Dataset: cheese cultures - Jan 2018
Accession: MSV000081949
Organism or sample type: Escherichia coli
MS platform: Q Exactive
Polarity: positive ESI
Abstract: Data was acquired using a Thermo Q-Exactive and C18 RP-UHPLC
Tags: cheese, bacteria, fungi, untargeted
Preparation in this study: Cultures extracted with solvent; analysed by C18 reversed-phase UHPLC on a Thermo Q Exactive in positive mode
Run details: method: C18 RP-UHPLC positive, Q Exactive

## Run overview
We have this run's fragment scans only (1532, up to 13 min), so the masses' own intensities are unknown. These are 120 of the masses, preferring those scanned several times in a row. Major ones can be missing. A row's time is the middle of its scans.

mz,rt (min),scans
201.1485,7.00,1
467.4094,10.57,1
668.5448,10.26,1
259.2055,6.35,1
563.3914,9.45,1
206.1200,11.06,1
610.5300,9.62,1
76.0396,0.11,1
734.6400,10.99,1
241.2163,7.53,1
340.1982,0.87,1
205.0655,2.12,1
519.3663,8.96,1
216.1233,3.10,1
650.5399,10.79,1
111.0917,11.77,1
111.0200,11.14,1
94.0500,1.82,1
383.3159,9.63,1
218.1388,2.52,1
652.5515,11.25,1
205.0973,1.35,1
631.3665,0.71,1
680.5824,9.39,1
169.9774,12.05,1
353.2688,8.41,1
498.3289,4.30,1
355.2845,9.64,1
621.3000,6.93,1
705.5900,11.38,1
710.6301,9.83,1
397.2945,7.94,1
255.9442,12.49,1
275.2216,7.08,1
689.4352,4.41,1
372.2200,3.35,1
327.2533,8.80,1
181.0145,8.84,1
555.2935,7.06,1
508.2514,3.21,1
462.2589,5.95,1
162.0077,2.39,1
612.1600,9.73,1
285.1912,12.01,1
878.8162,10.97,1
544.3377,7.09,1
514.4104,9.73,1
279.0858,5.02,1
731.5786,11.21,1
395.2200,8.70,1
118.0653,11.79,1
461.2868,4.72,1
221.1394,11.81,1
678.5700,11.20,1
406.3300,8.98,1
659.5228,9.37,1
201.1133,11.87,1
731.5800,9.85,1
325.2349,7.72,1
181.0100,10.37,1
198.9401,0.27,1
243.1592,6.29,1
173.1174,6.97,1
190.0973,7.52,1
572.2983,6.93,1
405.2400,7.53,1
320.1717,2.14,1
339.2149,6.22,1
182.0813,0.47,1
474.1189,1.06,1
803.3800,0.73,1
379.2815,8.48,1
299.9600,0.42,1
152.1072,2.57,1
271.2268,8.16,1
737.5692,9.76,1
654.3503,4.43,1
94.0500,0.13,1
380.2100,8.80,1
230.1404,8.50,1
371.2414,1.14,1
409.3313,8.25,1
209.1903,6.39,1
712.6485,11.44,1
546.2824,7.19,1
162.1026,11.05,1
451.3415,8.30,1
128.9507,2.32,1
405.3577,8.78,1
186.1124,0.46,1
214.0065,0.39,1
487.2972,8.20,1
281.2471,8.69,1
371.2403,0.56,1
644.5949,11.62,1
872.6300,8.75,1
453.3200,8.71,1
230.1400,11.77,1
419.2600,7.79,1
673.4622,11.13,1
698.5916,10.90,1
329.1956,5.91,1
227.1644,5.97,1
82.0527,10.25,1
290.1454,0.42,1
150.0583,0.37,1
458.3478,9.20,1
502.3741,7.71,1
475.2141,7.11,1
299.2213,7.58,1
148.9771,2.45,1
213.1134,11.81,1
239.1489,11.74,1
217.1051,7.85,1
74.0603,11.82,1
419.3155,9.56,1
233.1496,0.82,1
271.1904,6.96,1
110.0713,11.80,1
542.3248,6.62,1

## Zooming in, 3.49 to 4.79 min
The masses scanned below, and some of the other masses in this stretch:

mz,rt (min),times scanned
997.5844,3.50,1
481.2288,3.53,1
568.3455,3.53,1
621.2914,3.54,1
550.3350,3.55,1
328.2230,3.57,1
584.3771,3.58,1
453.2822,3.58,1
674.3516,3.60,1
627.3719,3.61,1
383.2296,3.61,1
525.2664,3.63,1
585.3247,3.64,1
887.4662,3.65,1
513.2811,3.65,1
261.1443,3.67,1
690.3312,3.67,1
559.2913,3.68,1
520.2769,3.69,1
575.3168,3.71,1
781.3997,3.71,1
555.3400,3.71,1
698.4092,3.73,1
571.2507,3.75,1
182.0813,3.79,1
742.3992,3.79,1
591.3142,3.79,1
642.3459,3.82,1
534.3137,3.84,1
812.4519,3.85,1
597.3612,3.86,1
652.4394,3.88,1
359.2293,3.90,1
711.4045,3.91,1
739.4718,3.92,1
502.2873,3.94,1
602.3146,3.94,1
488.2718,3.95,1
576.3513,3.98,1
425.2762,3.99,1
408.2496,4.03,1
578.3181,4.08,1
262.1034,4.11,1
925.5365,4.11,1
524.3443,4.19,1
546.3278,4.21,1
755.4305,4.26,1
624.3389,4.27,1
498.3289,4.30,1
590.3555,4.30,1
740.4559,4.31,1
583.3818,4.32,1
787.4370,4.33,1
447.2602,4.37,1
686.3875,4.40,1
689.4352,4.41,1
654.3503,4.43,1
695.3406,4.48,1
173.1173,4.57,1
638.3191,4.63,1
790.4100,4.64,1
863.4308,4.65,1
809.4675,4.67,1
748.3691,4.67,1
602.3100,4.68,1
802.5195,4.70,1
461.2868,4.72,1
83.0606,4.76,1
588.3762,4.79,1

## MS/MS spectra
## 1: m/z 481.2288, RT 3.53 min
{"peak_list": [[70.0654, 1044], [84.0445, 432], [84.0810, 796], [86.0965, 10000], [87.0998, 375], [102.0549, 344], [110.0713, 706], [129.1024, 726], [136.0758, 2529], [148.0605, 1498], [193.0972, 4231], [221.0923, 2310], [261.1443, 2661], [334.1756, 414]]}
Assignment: Ion C22H33N4O8+, likely [M+H]+ of C22H32N4O8; structure open. Class: Polypeptides.
Peak formulas, by exact mass:
334.1756 C17H24N3O4+ loss of C5H9NO4
261.1443 C11H21N2O5+
221.0923 C11H13N2O3+
193.0972 C10H13N2O2+
148.0605 C5H10NO4+
136.0758 C8H10NO+
129.1024 C6H13N2O+
110.0713 C5H8N3+
86.0965 C5H12N+
84.0810 C5H10N+
84.0445 C4H6NO+
70.0654 C4H8N+
Ranked candidates for C22H32N4O8 [M+H]+:
CC(C)CC(NC(=O)C(Cc1ccc(O)cc1)NC(=O)CN)C(=O)NC(CCC(=O)O)C(=O)O (in silico) 0.19
CCC(C)C(NC(=O)C(Cc1ccc(O)cc1)NC(=O)CN)C(=O)NC(CCC(=O)O)C(=O)O (in silico) 0.03
not listed 0.78

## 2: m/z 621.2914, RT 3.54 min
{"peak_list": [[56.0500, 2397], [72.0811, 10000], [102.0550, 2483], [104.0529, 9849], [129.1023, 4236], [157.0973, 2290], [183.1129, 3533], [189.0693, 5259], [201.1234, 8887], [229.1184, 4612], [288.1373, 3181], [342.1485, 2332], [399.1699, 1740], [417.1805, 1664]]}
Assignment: Ion C25H45N6O10S+, likely [M+H]+ of C25H44N6O10S; structure open.
Peak formulas, by exact mass:
342.1485 C15H24N3O4S+
229.1184 C10H17N2O4+
201.1234 C9H17N2O3+
183.1129 C9H15N2O2+
157.0973 C7H13N2O2+
129.1023 C6H13N2O+
104.0529 C4H10NS+
102.0550 C4H8NO2+
72.0811 C4H10N+
56.0500 C3H6N+

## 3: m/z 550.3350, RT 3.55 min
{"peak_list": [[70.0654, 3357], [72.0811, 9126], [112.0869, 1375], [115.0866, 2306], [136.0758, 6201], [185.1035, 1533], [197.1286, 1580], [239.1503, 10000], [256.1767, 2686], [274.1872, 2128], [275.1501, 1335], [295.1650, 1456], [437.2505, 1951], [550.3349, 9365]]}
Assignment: Ion C26H44N7O6+, likely [M+H]+ of C26H43N7O6; structure open.
Peak formulas, by exact mass:
550.3349 C26H44N7O6+ precursor
437.2505 C20H33N6O5+ loss of C6H11NO
295.1650 C15H23N2O4+
274.1872 C11H24N5O3+
256.1767 C11H22N5O2+
239.1503 C11H19N4O2+
197.1286 C10H17N2O2+
185.1035 C7H13N4O2+
136.0758 C8H10NO+
115.0866 C5H11N2O+
112.0869 C5H10N3+
72.0811 C4H10N+
70.0654 C4H8N+
Ranked candidates for C26H43N7O6 [M+H]+:
CC(C)CC(NC(=O)C(Cc1ccc(O)cc1)NC(=O)C(CCCN=C(N)N)NC(=O)C(N)C(C)C)C(=O)O 0.12
CCC(C)C(NC(=O)C(Cc1ccc(O)cc1)NC(=O)C(CCCNC(=N)N)NC(=O)C(N)C(C)C)C(=O)O (in silico) 0.03
not listed 0.85

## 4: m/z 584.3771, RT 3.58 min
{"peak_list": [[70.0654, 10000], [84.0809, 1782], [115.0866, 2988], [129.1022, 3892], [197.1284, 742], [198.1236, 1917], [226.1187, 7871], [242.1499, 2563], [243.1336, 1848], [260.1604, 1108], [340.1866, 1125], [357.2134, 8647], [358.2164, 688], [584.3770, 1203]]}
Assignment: Ion C27H50N7O7+, likely [M+H]+ of C27H49N7O7; structure open.
Peak formulas, by exact mass:
584.3770 C27H50N7O7+ precursor
357.2134 C16H29N4O5+
340.1866 C16H26N3O5+
260.1604 C11H22N3O4+
243.1336 C11H19N2O4+
242.1499 C11H20N3O3+
226.1187 C10H16N3O3+
198.1236 C9H16N3O2+
197.1284 C10H17N2O2+
129.1022 C6H13N2O+
115.0866 C5H11N2O+
84.0809 C5H10N+
70.0654 C4H8N+
Ranked candidates for C27H49N7O7 [M+H]+:
CC(C)CC(NC(=O)C(CCC(N)=O)NC(=O)C1CCCN1C(=O)C(NC(=O)C(N)CCCCN)C(C)C)C(=O)O (in silico) 0.09
CCC(C)C(NC(=O)C(CCC(N)=O)NC(=O)C1CCCN1C(=O)C(NC(=O)C(N)CCCCN)C(C)C)C(=O)O (in silico) 0.03
not listed 0.88

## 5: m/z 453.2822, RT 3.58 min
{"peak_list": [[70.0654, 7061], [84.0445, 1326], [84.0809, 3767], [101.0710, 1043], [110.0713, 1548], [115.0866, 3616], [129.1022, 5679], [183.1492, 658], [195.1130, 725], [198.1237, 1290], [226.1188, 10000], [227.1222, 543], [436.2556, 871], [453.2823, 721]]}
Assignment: Ion C21H37N6O5+, likely [M+H]+ of C21H36N6O5; structure open.
Peak formulas, by exact mass:
453.2823 C21H37N6O5+ precursor
436.2556 C21H34N5O5+ loss of NH3
226.1188 C10H16N3O3+
198.1237 C9H16N3O2+
195.1130 C10H15N2O2+
183.1492 C10H19N2O+
129.1022 C6H13N2O+
115.0866 C5H11N2O+
110.0713 C5H8N3+
101.0710 C4H9N2O+
84.0809 C5H10N+
84.0445 C4H6NO+
70.0654 C4H8N+
Ranked candidates for C21H36N6O5 [M+H]+:
CC(C)C1NC(=O)C(CCCCN)NC(=O)C(CCC(N)=O)NC(=O)C2CCCN2C1=O (in silico) 0.07
CC(C)C1NC(=O)C(CCC(N)=O)NC(=O)C2CCCN2C(=O)C(CCCCN)NC1=O (in silico) 0.04
not listed 0.89

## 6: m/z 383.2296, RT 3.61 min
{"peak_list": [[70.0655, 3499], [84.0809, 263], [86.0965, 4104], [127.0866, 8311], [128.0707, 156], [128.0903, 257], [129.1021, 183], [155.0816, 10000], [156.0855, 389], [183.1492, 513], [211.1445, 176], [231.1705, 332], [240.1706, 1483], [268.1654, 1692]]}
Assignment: Ion C18H31N4O5+, likely [M+H]+ of C18H30N4O5; structure open.
Peak formulas, by exact mass:
268.1654 C13H22N3O3+ loss of C5H9NO2
240.1706 C12H22N3O2+ loss of C6H9NO3
183.1492 C10H19N2O+
155.0816 C7H11N2O2+
127.0866 C6H11N2O+
86.0965 C5H12N+
70.0655 C4H8N+
Ranked candidates for C18H30N4O5 [M+H]+:
CCC(C)C(NC(=O)C1CCCN1C(=O)CN)C(=O)N1CCCC1C(=O)O 0.21
CC(C)CC(NC(=O)C1CCCN1C(=O)CN)C(=O)N1CCCC1C(=O)O (in silico) 0.08
not listed 0.71

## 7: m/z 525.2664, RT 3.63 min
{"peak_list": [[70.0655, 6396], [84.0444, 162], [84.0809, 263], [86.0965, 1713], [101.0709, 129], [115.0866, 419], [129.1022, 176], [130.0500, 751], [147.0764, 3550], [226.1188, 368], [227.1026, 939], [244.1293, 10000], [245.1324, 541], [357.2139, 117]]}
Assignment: Ion formula C23H37N6O8+; adduct and structure open.
Peak formulas, by exact mass:
244.1293 C10H18N3O4+
227.1026 C10H15N2O4+
147.0764 C5H11N2O3+
130.0500 C5H8NO3+
115.0866 C5H11N2O+
86.0965 C5H12N+
70.0655 C4H8N+

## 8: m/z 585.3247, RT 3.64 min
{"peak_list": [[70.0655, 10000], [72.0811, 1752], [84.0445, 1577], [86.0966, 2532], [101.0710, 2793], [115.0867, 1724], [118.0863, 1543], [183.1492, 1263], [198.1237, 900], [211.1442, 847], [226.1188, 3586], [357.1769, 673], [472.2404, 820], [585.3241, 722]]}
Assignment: Ion C26H45N6O9+, likely [M+H]+ of C26H44N6O9; structure open.
Peak formulas, by exact mass:
585.3241 C26H45N6O9+ precursor
472.2404 C20H34N5O8+ loss of C6H11NO
357.1769 C15H25N4O6+
226.1188 C10H16N3O3+
211.1442 C11H19N2O2+
198.1237 C9H16N3O2+
183.1492 C10H19N2O+
118.0863 C5H12NO2+
115.0867 C5H11N2O+
101.0710 C4H9N2O+
86.0966 C5H12N+
84.0445 C4H6NO+
72.0811 C4H10N+
70.0655 C4H8N+

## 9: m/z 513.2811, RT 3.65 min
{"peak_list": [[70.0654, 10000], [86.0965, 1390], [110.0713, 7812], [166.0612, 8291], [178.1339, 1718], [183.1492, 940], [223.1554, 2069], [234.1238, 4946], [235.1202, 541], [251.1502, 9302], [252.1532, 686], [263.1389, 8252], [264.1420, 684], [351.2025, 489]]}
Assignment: Ion C26H37N6O5+, likely [M+H]+ of C26H36N6O5; structure open. Class: Polypeptides.
Peak formulas, by exact mass:
351.2025 C17H27N4O4+ loss of C9H10N2O
263.1389 C14H19N2O3+
251.1502 C12H19N4O2+
234.1238 C12H16N3O2+
223.1554 C11H19N4O+
183.1492 C10H19N2O+
178.1339 C10H16N3+
166.0612 C7H8N3O2+
110.0713 C5H8N3+
86.0965 C5H12N+
70.0654 C4H8N+
Ranked candidates for C26H36N6O5 [M+H]+:
Angiotensin I/II (5-8), CCC(C)C(N)C(=O)NC(Cc1cnc[nH]1)C(=O)N1CCCC1C(=O)NC(Cc1ccccc1)C(=O)O 0.34
CC(C)CC(N)C(=O)NC(Cc1cnc[nH]1)C(=O)N1CCCC1C(=O)NC(Cc1ccccc1)C(=O)O (in silico) 0.11
not listed 0.55

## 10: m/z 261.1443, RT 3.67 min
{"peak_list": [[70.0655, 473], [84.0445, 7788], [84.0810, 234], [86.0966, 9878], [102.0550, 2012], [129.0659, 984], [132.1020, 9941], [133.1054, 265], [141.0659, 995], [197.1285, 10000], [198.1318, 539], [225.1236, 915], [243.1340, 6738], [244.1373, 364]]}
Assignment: Ion C11H21N2O5+, likely [M+H]+ of C11H20N2O5; structure open.
Peak formulas, by exact mass:
243.1340 C11H19N2O4+ loss of H2O
225.1236 C11H17N2O3+ loss of 2 H2O
197.1285 C10H17N2O2+ loss of CH2O2 + H2O
141.0659 C6H9N2O2+ loss of C5H12O3
132.1020 C6H14NO2+ loss of C5H7NO3
129.0659 C5H9N2O2+ loss of C6H12O3
102.0550 C4H8NO2+ loss of C7H13NO3
86.0966 C5H12N+ loss of C6H9NO5
84.0445 C4H6NO+ loss of C7H15NO4
70.0655 C4H8N+ loss of C7H13NO5
Ranked candidates for C11H20N2O5 [M+H]+:
glutamylisoleucine, CCC(C)C(NC(=O)C(N)CCC(=O)O)C(=O)O 0.25
Glu-Leu, CC(C)CC(NC(=O)C(N)CCC(=O)O)C(=O)O 0.03
gamma-Glu-Ile, CCC(C)C(NC(=O)CCC(N)C(=O)O)C(=O)O 0.03
not listed 0.69

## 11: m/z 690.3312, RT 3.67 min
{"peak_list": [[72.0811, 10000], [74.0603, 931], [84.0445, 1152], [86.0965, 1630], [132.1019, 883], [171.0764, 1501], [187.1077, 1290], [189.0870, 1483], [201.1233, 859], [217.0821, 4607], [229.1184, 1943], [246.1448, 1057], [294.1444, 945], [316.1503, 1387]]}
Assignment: Ion C28H48N7O13+, likely [M+H]+ of C28H47N7O13; structure open.
Peak formulas, by exact mass:
316.1503 C13H22N3O6+
294.1444 C14H20N3O4+
246.1448 C10H20N3O4+
229.1184 C10H17N2O4+
217.0821 C8H13N2O5+
201.1233 C9H17N2O3+
189.0870 C7H13N2O4+
187.1077 C8H15N2O3+
171.0764 C7H11N2O3+
132.1019 C6H14NO2+
86.0965 C5H12N+
84.0445 C4H6NO+
74.0603 C3H8NO+
72.0811 C4H10N+

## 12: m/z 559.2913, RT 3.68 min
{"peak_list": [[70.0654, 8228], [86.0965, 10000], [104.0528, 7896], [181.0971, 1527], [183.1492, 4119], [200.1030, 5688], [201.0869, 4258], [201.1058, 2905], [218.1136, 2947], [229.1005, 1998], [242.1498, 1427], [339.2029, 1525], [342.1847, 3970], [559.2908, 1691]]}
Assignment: Ion C24H43N6O7S+, likely [M+H]+ of C24H42N6O7S; structure open.
Peak formulas, by exact mass:
559.2908 C24H43N6O7S+ precursor
342.1847 C16H28N3O3S+
339.2029 C16H27N4O4+
242.1498 C11H20N3O3+
218.1136 C8H16N3O4+
201.1058 C9H17N2OS+
201.0869 C8H13N2O4+
200.1030 C8H14N3O3+
183.1492 C10H19N2O+
181.0971 C9H13N2O2+
104.0528 C4H10NS+
86.0965 C5H12N+
70.0654 C4H8N+
Ranked candidates for C24H42N6O7S [M+H]+:
CCC(C)C(NC(=O)C1CCCN1C(=O)C(N)CCSC)C(=O)NC(CCC(N)=O)C(=O)NC(C)C(=O)O 0.29
CSCCC(N)C(=O)N1CCCC1C(=O)NC(CC(C)C)C(=O)NC(CCC(N)=O)C(=O)NC(C)C(=O)O (in silico) 0.05
not listed 0.66

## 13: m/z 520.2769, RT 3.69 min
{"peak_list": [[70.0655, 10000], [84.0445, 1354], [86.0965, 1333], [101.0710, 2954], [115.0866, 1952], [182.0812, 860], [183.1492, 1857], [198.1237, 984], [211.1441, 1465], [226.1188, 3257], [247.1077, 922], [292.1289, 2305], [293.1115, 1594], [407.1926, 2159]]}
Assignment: Ion C25H38N5O7+, likely [M+H]+ of C25H37N5O7; structure open.
Peak formulas, by exact mass:
407.1926 C19H27N4O6+ loss of C6H11NO
293.1115 C12H15N5O4+•
292.1289 C14H18N3O4+
247.1077 C13H15N2O3+
226.1188 C10H16N3O3+
211.1441 C11H19N2O2+
198.1237 C9H16N3O2+
183.1492 C10H19N2O+
182.0812 C9H12NO3+
115.0866 C5H11N2O+
101.0710 C4H9N2O+
86.0965 C5H12N+
84.0445 C4H6NO+
70.0655 C4H8N+

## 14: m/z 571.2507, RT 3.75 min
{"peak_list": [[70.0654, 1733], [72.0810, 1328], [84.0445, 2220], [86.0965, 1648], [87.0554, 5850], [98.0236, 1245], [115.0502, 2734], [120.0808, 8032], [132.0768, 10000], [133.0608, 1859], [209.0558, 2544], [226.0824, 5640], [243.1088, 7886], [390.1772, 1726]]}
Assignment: Ion C27H35N6O8+, likely [M+H]+ of C27H34N6O8; structure open. Class: Polypeptides.
Peak formulas, by exact mass:
390.1772 C18H24N5O5+ loss of C9H11NO3
243.1088 C9H15N4O4+
226.0824 C9H12N3O4+
209.0558 C9H9N2O4+
133.0608 C4H9N2O3+
132.0768 C4H10N3O2+
120.0808 C8H10N+
115.0502 C4H7N2O2+
98.0236 C4H4NO2+
87.0554 C3H7N2O+
86.0965 C5H12N+
84.0445 C4H6NO+
72.0810 C4H10N+
70.0654 C4H8N+
Ranked candidates for C27H34N6O8 [M+H]+:
NC(=O)CCC(NC(=O)C(N)CC(N)=O)C(=O)NC(Cc1ccccc1)C(=O)NC(Cc1ccc(O)cc1)C(=O)O (in silico) 0.22
not listed 0.78

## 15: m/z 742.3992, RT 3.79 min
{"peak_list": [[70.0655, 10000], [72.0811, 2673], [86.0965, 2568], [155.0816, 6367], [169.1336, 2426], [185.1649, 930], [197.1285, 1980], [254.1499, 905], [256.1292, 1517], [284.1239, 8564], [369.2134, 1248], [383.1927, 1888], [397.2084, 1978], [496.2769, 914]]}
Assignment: Ion C33H56N7O12+, likely [M+H]+ of C33H55N7O12; structure open.
Peak formulas, by exact mass:
284.1239 C12H18N3O5+
256.1292 C11H18N3O4+
254.1499 C12H20N3O3+
197.1285 C10H17N2O2+
185.1649 C10H21N2O+
169.1336 C9H17N2O+
155.0816 C7H11N2O2+
86.0965 C5H12N+
72.0811 C4H10N+
70.0655 C4H8N+
Ranked candidates for C33H55N7O12 [M+H]+:
CCC(C)C(NC(=O)C(CCC(=O)O)NC(=O)CNC(=O)C1CCCN1C(=O)C(N)C(C)C)C(=O)NC(C(=O)NC(CCC(=O)O)C(=O)O)C(C)C 0.43
CC(C)CC(NC(=O)C(CCC(=O)O)NC(=O)CNC(=O)C1CCCN1C(=O)C(N)C(C)C)C(=O)NC(C(=O)NC(CCC(=O)O)C(=O)O)C(C)C (in silico) 0.03
not listed 0.54

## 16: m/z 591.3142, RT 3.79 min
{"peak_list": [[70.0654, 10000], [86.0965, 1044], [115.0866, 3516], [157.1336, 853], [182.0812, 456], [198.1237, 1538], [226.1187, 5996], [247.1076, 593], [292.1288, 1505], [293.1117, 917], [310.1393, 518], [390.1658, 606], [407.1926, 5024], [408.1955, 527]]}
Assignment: Ion C28H43N6O8+, likely [M+H]+ of C28H42N6O8; structure open.
Peak formulas, by exact mass:
407.1926 C19H27N4O6+ loss of C9H16N2O2
390.1658 C19H24N3O6+
310.1393 C14H20N3O5+
292.1288 C14H18N3O4+
247.1076 C13H15N2O3+
226.1187 C10H16N3O3+
198.1237 C9H16N3O2+
182.0812 C9H12NO3+
157.1336 C8H17N2O+
115.0866 C5H11N2O+
86.0965 C5H12N+
70.0654 C4H8N+
Ranked candidates for C28H42N6O8 [M+H]+:
CCC(C)C(NC(=O)C(C)N)C(=O)N1CCCC1C(=O)NC(CCC(N)=O)C(=O)NC(Cc1ccc(O)cc1)C(=O)O (in silico) 0.09
CC(C)CC(NC(=O)C(C)N)C(=O)N1CCCC1C(=O)NC(CCC(N)=O)C(=O)NC(Cc1ccc(O)cc1)C(=O)O (in silico) 0.03
not listed 0.88

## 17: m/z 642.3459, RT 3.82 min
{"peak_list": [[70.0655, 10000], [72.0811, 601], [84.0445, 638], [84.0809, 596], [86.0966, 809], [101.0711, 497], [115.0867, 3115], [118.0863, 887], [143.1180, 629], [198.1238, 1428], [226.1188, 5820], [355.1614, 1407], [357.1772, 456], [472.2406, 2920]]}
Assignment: Ion C28H48N7O10+, likely [M+H]+ of C28H47N7O10; structure open.
Peak formulas, by exact mass:
472.2406 C20H34N5O8+ loss of C8H14N2O2
357.1772 C15H25N4O6+
226.1188 C10H16N3O3+
198.1238 C9H16N3O2+
143.1180 C7H15N2O+
118.0863 C5H12NO2+
115.0867 C5H11N2O+
101.0711 C4H9N2O+
86.0966 C5H12N+
84.0809 C5H10N+
84.0445 C4H6NO+
72.0811 C4H10N+
70.0655 C4H8N+

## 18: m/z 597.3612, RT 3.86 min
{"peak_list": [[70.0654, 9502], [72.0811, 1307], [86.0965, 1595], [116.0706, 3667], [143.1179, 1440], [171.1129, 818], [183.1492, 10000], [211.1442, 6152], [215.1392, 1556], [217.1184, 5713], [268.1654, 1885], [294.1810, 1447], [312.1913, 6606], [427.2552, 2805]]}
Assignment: Ion C28H49N6O8+, likely [M+H]+ of C28H48N6O8; structure open.
Peak formulas, by exact mass:
427.2552 C20H35N4O6+ loss of C8H14N2O2
312.1913 C15H26N3O4+
294.1810 C15H24N3O3+
268.1654 C13H22N3O3+
217.1184 C9H17N2O4+
215.1392 C10H19N2O3+
211.1442 C11H19N2O2+
183.1492 C10H19N2O+
171.1129 C8H15N2O2+
143.1179 C7H15N2O+
116.0706 C5H10NO2+
86.0965 C5H12N+
72.0811 C4H10N+
70.0654 C4H8N+

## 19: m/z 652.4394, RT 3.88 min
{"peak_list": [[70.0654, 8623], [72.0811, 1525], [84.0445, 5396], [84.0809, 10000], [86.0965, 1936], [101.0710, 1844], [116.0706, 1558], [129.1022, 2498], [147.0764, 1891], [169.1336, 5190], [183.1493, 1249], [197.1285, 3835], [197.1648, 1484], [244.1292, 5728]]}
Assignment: Ion formula probably C32H58N7O7+.
Peak formulas, by exact mass:
244.1292 C10H18N3O4+
197.1648 C11H21N2O+
197.1285 C10H17N2O2+
183.1493 C10H19N2O+
169.1336 C9H17N2O+
147.0764 C5H11N2O3+
129.1022 C6H13N2O+
116.0706 C5H10NO2+
101.0710 C4H9N2O+
86.0965 C5H12N+
84.0809 C5H10N+
84.0445 C4H6NO+
72.0811 C4H10N+
70.0654 C4H8N+

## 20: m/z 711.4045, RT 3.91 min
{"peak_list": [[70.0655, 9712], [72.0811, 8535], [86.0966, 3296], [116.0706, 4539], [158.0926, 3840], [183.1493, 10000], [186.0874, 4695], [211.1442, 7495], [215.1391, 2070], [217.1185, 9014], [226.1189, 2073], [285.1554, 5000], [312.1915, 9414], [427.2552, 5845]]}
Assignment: By mass alone: 158.0926 C6H12N3O2+, 116.0706 C5H10NO2+, 86.0966 C5H12N+, 72.0811 C4H10N+, 70.0655 C4H8N+. Often a marker: 86.0966 (leucine or isoleucine immonium), 70.0655 (proline immonium); isomers are possible.

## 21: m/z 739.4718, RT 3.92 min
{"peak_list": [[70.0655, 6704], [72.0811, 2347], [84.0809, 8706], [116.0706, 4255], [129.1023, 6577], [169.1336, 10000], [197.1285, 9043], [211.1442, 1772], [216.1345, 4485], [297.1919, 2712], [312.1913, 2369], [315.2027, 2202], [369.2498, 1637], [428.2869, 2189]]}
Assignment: Ion C35H63N8O9+, likely [M+H]+ of C35H62N8O9; structure open.
Peak formulas, by exact mass:
315.2027 C14H27N4O4+
312.1913 C15H26N3O4+
216.1345 C9H18N3O3+
211.1442 C11H19N2O2+
197.1285 C10H17N2O2+
169.1336 C9H17N2O+
129.1023 C6H13N2O+
116.0706 C5H10NO2+
84.0809 C5H10N+
72.0811 C4H10N+
70.0655 C4H8N+

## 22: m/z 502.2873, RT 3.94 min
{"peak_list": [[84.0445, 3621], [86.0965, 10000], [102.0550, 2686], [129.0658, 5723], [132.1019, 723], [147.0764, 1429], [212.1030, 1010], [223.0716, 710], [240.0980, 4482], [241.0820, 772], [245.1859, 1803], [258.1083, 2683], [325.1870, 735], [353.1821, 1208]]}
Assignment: Ion C22H40N5O8+, likely [M+H]+ of C22H39N5O8; structure open.
Peak formulas, by exact mass:
353.1821 C16H25N4O5+ loss of C6H15NO3
258.1083 C10H16N3O5+
245.1859 C12H25N2O3+
241.0820 C10H13N2O5+
240.0980 C10H14N3O4+
223.0716 C10H11N2O4+
212.1030 C9H14N3O3+
147.0764 C5H11N2O3+
132.1019 C6H14NO2+
129.0658 C5H9N2O2+
102.0550 C4H8NO2+
86.0965 C5H12N+
84.0445 C4H6NO+

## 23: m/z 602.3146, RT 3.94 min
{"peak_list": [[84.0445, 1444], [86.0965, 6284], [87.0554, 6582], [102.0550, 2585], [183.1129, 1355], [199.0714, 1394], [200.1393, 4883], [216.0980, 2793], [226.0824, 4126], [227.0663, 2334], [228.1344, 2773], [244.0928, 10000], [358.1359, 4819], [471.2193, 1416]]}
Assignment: Ion C25H44N7O10+, likely [M+H]+ of C25H43N7O10; structure open.
Peak formulas, by exact mass:
471.2193 C19H31N6O8+ loss of C6H13NO2
358.1359 C13H20N5O7+
244.0928 C9H14N3O5+
228.1344 C10H18N3O3+
227.0663 C9H11N2O5+
226.0824 C9H12N3O4+
216.0980 C8H14N3O4+
200.1393 C9H18N3O2+
199.0714 C8H11N2O4+
183.1129 C9H15N2O2+
102.0550 C4H8NO2+
87.0554 C3H7N2O+
86.0965 C5H12N+
84.0445 C4H6NO+

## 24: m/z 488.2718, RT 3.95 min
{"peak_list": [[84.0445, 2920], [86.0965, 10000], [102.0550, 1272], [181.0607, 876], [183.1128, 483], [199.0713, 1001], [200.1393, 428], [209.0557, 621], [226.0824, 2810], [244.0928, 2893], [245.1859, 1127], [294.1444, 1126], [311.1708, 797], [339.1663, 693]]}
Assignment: Ion C21H38N5O8+, likely [M+H]+ of C21H37N5O8; structure open.
Peak formulas, by exact mass:
339.1663 C15H23N4O5+ loss of C6H15NO3
294.1444 C14H20N3O4+ loss of C7H18N2O4
245.1859 C12H25N2O3+
244.0928 C9H14N3O5+
226.0824 C9H12N3O4+
209.0557 C9H9N2O4+
200.1393 C9H18N3O2+
199.0713 C8H11N2O4+
183.1128 C9H15N2O2+
181.0607 C8H9N2O3+
102.0550 C4H8NO2+
86.0965 C5H12N+
84.0445 C4H6NO+

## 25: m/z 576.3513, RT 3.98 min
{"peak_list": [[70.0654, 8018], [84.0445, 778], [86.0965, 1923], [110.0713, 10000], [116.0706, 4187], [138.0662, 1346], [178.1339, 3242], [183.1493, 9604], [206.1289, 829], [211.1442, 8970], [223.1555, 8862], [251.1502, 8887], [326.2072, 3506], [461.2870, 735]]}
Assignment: Ion C28H46N7O6+, likely [M+H]+ of C28H45N7O6; structure open.
Peak formulas, by exact mass:
461.2870 C23H37N6O4+ loss of C5H9NO2
326.2072 C16H28N3O4+
251.1502 C12H19N4O2+
223.1555 C11H19N4O+
211.1442 C11H19N2O2+
206.1289 C11H16N3O+
183.1493 C10H19N2O+
178.1339 C10H16N3+
138.0662 C6H8N3O+
116.0706 C5H10NO2+
110.0713 C5H8N3+
86.0965 C5H12N+
84.0445 C4H6NO+
70.0654 C4H8N+

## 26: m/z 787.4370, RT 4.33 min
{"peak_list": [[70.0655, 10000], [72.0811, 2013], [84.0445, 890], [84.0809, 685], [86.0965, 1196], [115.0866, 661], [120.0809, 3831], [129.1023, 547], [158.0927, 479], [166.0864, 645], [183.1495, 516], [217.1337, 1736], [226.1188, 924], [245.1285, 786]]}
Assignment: Ion formula probably C38H59N8O10+.
Peak formulas, by exact mass:
245.1285 C14H17N2O2+
226.1188 C10H16N3O3+
217.1337 C13H17N2O+
183.1495 C10H19N2O+
166.0864 C9H12NO2+
158.0927 C6H12N3O2+
129.1023 C6H13N2O+
120.0809 C8H10N+
115.0866 C5H11N2O+
86.0965 C5H12N+
84.0809 C5H10N+
84.0445 C4H6NO+
72.0811 C4H10N+
70.0655 C4H8N+

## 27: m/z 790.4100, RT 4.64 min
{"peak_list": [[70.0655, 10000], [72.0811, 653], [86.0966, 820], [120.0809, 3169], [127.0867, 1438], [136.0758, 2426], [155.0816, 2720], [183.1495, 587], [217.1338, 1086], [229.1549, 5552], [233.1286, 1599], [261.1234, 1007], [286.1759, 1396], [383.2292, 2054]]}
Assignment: Ion formula probably C41H56N7O9+. A better scan would help confirm this.
Peak formulas, by exact mass:
286.1759 C13H24N3O4+
261.1234 C14H17N2O3+
233.1286 C13H17N2O2+
229.1549 C11H21N2O3+
217.1338 C13H17N2O+
183.1495 C10H19N2O+
155.0816 C7H11N2O2+
136.0758 C8H10NO+
127.0867 C6H11N2O+
120.0809 C8H10N+
86.0966 C5H12N+
72.0811 C4H10N+
70.0655 C4H8N+
Ranked candidates for C41H55N7O9 [M+H]+:
CCC(C)C(NC(=O)C1CCCN1C(=O)CNC(=O)C1CCCN1C(=O)C(Cc1ccccc1)NC(=O)C1CCCN1C(=O)C(N)Cc1ccc(O)cc1)C(=O)O 0.42
not listed 0.58

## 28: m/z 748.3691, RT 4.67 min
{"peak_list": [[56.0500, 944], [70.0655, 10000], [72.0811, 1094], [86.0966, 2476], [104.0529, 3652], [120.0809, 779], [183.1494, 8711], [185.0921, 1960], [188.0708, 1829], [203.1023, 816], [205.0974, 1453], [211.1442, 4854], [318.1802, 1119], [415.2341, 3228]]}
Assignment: [M+H]+ of C35H53N7O9S; a weak lead is CSCCC(NC(=O)C(NC(=O)C(N)C(C)O)C(C)O)C(=O)N1CCCC1C(=O)NC(CC(C)C)C(=O)NC(Cc1c[nH]c2ccccc12)C(=O)O or something close to it. Class: Carboxylic acids and derivatives.
Peak formulas, by exact mass:
211.1442 C11H19N2O2+
205.0974 C11H13N2O2+
203.1023 C8H15N2O4+
185.0921 C8H13N2O3+
183.1494 C10H19N2O+
120.0809 C8H10N+
104.0529 C4H10NS+
86.0966 C5H12N+
72.0811 C4H10N+
70.0655 C4H8N+
56.0500 C3H6N+
Ranked candidates for C35H53N7O9S [M+H]+:
CSCCC(NC(=O)C(NC(=O)C(N)C(C)O)C(C)O)C(=O)N1CCCC1C(=O)NC(CC(C)C)C(=O)NC(Cc1c[nH]c2ccccc12)C(=O)O 0.33
not listed 0.67

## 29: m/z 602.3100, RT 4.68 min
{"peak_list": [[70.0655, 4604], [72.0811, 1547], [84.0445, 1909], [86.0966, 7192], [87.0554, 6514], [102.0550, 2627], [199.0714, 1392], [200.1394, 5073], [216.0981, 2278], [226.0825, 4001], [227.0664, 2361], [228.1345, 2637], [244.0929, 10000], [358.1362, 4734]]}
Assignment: By mass alone: 102.0550 C4H8NO2+, 87.0554 C3H7N2O+, 86.0966 C5H12N+, 84.0445 C4H6NO+, 72.0811 C4H10N+, 70.0655 C4H8N+. Often a marker: 86.0966 (leucine or isoleucine immonium), 84.0445 (glutamate or glutamine fragment), 70.0655 (proline immonium); isomers are possible.

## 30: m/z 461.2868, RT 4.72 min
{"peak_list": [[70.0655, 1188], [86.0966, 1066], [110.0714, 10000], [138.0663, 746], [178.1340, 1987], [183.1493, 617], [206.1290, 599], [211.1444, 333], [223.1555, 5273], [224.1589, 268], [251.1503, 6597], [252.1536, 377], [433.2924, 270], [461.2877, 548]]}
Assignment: By mass alone: 138.0663 C6H8N3O+, 110.0714 C5H8N3+, 86.0966 C5H12N+, 70.0655 C4H8N+. Often a marker: 110.0714 (histidine immonium); isomers are possible. Tentative formulas, best first: C23H37N6O4+, score 0.14.

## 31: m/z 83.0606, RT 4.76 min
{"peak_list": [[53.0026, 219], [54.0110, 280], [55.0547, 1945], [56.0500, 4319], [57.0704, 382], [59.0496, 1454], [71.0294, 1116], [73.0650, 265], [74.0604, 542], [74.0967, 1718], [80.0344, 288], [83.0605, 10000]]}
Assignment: Ion formula probably C4H7N2+.

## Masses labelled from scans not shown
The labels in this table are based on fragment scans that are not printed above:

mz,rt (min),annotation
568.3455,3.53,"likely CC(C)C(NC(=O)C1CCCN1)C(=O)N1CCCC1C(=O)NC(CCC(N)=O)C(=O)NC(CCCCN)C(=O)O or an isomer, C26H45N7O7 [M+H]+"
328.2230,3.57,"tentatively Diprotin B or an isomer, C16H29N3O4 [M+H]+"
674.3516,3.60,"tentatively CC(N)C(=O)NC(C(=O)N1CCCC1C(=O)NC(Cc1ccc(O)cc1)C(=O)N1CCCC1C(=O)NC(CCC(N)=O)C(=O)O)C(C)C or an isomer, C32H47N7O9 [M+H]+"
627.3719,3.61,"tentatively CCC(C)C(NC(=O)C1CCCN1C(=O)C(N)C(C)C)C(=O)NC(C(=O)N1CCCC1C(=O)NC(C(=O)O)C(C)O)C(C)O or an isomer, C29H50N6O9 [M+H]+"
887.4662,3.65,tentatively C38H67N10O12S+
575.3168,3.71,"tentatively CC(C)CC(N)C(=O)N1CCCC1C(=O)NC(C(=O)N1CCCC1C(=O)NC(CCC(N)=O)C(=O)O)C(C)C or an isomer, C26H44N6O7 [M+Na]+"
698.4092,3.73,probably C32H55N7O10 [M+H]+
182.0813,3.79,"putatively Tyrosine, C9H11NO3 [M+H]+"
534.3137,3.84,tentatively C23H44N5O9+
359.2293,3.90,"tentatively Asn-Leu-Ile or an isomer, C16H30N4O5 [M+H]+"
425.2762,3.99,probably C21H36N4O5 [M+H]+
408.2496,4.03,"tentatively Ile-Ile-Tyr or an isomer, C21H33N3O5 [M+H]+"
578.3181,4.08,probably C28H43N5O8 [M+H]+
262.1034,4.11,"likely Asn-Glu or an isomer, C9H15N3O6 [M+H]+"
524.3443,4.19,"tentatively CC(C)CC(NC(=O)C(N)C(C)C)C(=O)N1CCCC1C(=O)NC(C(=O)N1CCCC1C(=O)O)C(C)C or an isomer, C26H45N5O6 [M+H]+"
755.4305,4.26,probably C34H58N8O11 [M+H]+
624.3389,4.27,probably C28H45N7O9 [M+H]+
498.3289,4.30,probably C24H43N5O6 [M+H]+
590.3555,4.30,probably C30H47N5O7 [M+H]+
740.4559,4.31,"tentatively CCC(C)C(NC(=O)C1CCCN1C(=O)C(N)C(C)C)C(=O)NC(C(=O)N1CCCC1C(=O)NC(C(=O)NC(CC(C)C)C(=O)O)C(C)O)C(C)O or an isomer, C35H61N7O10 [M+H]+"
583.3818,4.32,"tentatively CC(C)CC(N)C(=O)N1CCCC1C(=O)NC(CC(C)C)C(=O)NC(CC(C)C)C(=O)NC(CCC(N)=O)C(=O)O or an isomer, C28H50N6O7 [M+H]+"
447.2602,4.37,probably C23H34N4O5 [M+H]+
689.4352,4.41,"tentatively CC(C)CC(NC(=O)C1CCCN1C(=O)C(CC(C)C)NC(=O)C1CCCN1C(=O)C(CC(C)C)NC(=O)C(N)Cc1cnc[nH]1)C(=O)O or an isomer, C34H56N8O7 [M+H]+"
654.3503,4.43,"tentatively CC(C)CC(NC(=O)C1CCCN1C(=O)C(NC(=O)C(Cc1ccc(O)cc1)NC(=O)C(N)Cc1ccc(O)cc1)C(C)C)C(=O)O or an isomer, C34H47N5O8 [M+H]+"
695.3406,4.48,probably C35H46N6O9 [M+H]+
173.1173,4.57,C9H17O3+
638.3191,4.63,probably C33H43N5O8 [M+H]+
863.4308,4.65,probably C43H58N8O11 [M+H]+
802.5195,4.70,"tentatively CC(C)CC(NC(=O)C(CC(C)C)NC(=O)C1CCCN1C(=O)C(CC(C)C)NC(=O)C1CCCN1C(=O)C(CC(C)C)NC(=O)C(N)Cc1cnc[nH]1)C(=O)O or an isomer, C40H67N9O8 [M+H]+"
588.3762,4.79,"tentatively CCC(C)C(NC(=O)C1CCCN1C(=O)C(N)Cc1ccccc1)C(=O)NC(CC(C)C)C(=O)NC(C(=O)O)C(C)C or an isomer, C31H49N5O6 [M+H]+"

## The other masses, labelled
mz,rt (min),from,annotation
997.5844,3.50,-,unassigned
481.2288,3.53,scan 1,probably C22H32N4O8 [M+H]+
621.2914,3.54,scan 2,probably C25H44N6O10S [M+H]+
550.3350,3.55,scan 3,probably C26H43N7O6 [M+H]+
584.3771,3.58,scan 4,probably C27H49N7O7 [M+H]+
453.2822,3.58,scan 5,probably C21H36N6O5 [M+H]+
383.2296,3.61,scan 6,probably C18H30N4O5 [M+H]+
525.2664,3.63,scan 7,C23H37N6O8+
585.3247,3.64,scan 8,probably C26H44N6O9 [M+H]+
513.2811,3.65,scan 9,probably C26H36N6O5 [M+H]+
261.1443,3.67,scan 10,probably C11H20N2O5 [M+H]+
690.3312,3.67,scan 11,probably C28H47N7O13 [M+H]+
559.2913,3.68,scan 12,probably C24H42N6O7S [M+H]+
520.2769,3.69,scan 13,probably C25H37N5O7 [M+H]+
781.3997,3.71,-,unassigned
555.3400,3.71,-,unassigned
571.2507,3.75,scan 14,probably C27H34N6O8 [M+H]+
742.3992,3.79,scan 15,probably C33H55N7O12 [M+H]+
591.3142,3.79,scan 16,probably C28H42N6O8 [M+H]+
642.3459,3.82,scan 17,probably C28H47N7O10 [M+H]+
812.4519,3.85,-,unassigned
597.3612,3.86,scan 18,probably C28H48N6O8 [M+H]+
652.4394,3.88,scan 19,tentatively C32H58N7O7+
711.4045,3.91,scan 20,unassigned
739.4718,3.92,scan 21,probably C35H62N8O9 [M+H]+
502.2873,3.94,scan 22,probably C22H39N5O8 [M+H]+
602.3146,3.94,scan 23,probably C25H43N7O10 [M+H]+
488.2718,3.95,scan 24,probably C21H37N5O8 [M+H]+
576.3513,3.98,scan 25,probably C28H45N7O6 [M+H]+
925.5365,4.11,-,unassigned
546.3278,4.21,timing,probably [M+Na]+ of the molecule that gives 524.3443 (C26H45N5O6)
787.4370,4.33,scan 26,tentatively C38H59N8O10+
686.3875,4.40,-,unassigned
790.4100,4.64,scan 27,tentatively C41H56N7O9+
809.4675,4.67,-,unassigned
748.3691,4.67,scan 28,"tentatively CSCCC(NC(=O)C(NC(=O)C(N)C(C)O)C(C)O)C(=O)N1CCCC1C(=O)NC(CC(C)C)C(=O)NC(Cc1c[nH]c2ccccc12)C(=O)O or an isomer, C35H53N7O9S [M+H]+"
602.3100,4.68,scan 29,unassigned
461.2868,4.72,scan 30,unassigned
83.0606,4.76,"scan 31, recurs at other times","tentatively C4H7N2+ (perhaps background, or a peak's tail)"

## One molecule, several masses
- At 4.19 min, 2 masses probably come from one molecule, tentatively CC(C)CC(NC(=O)C(N)C(C)C)C(=O)N1CCCC1C(=O)NC(C(=O)N1CCCC1C(=O)O)C(C)C or an isomer (C26H45N5O6): 524.3443 [M+H]+ and 546.3278 [M+Na]+.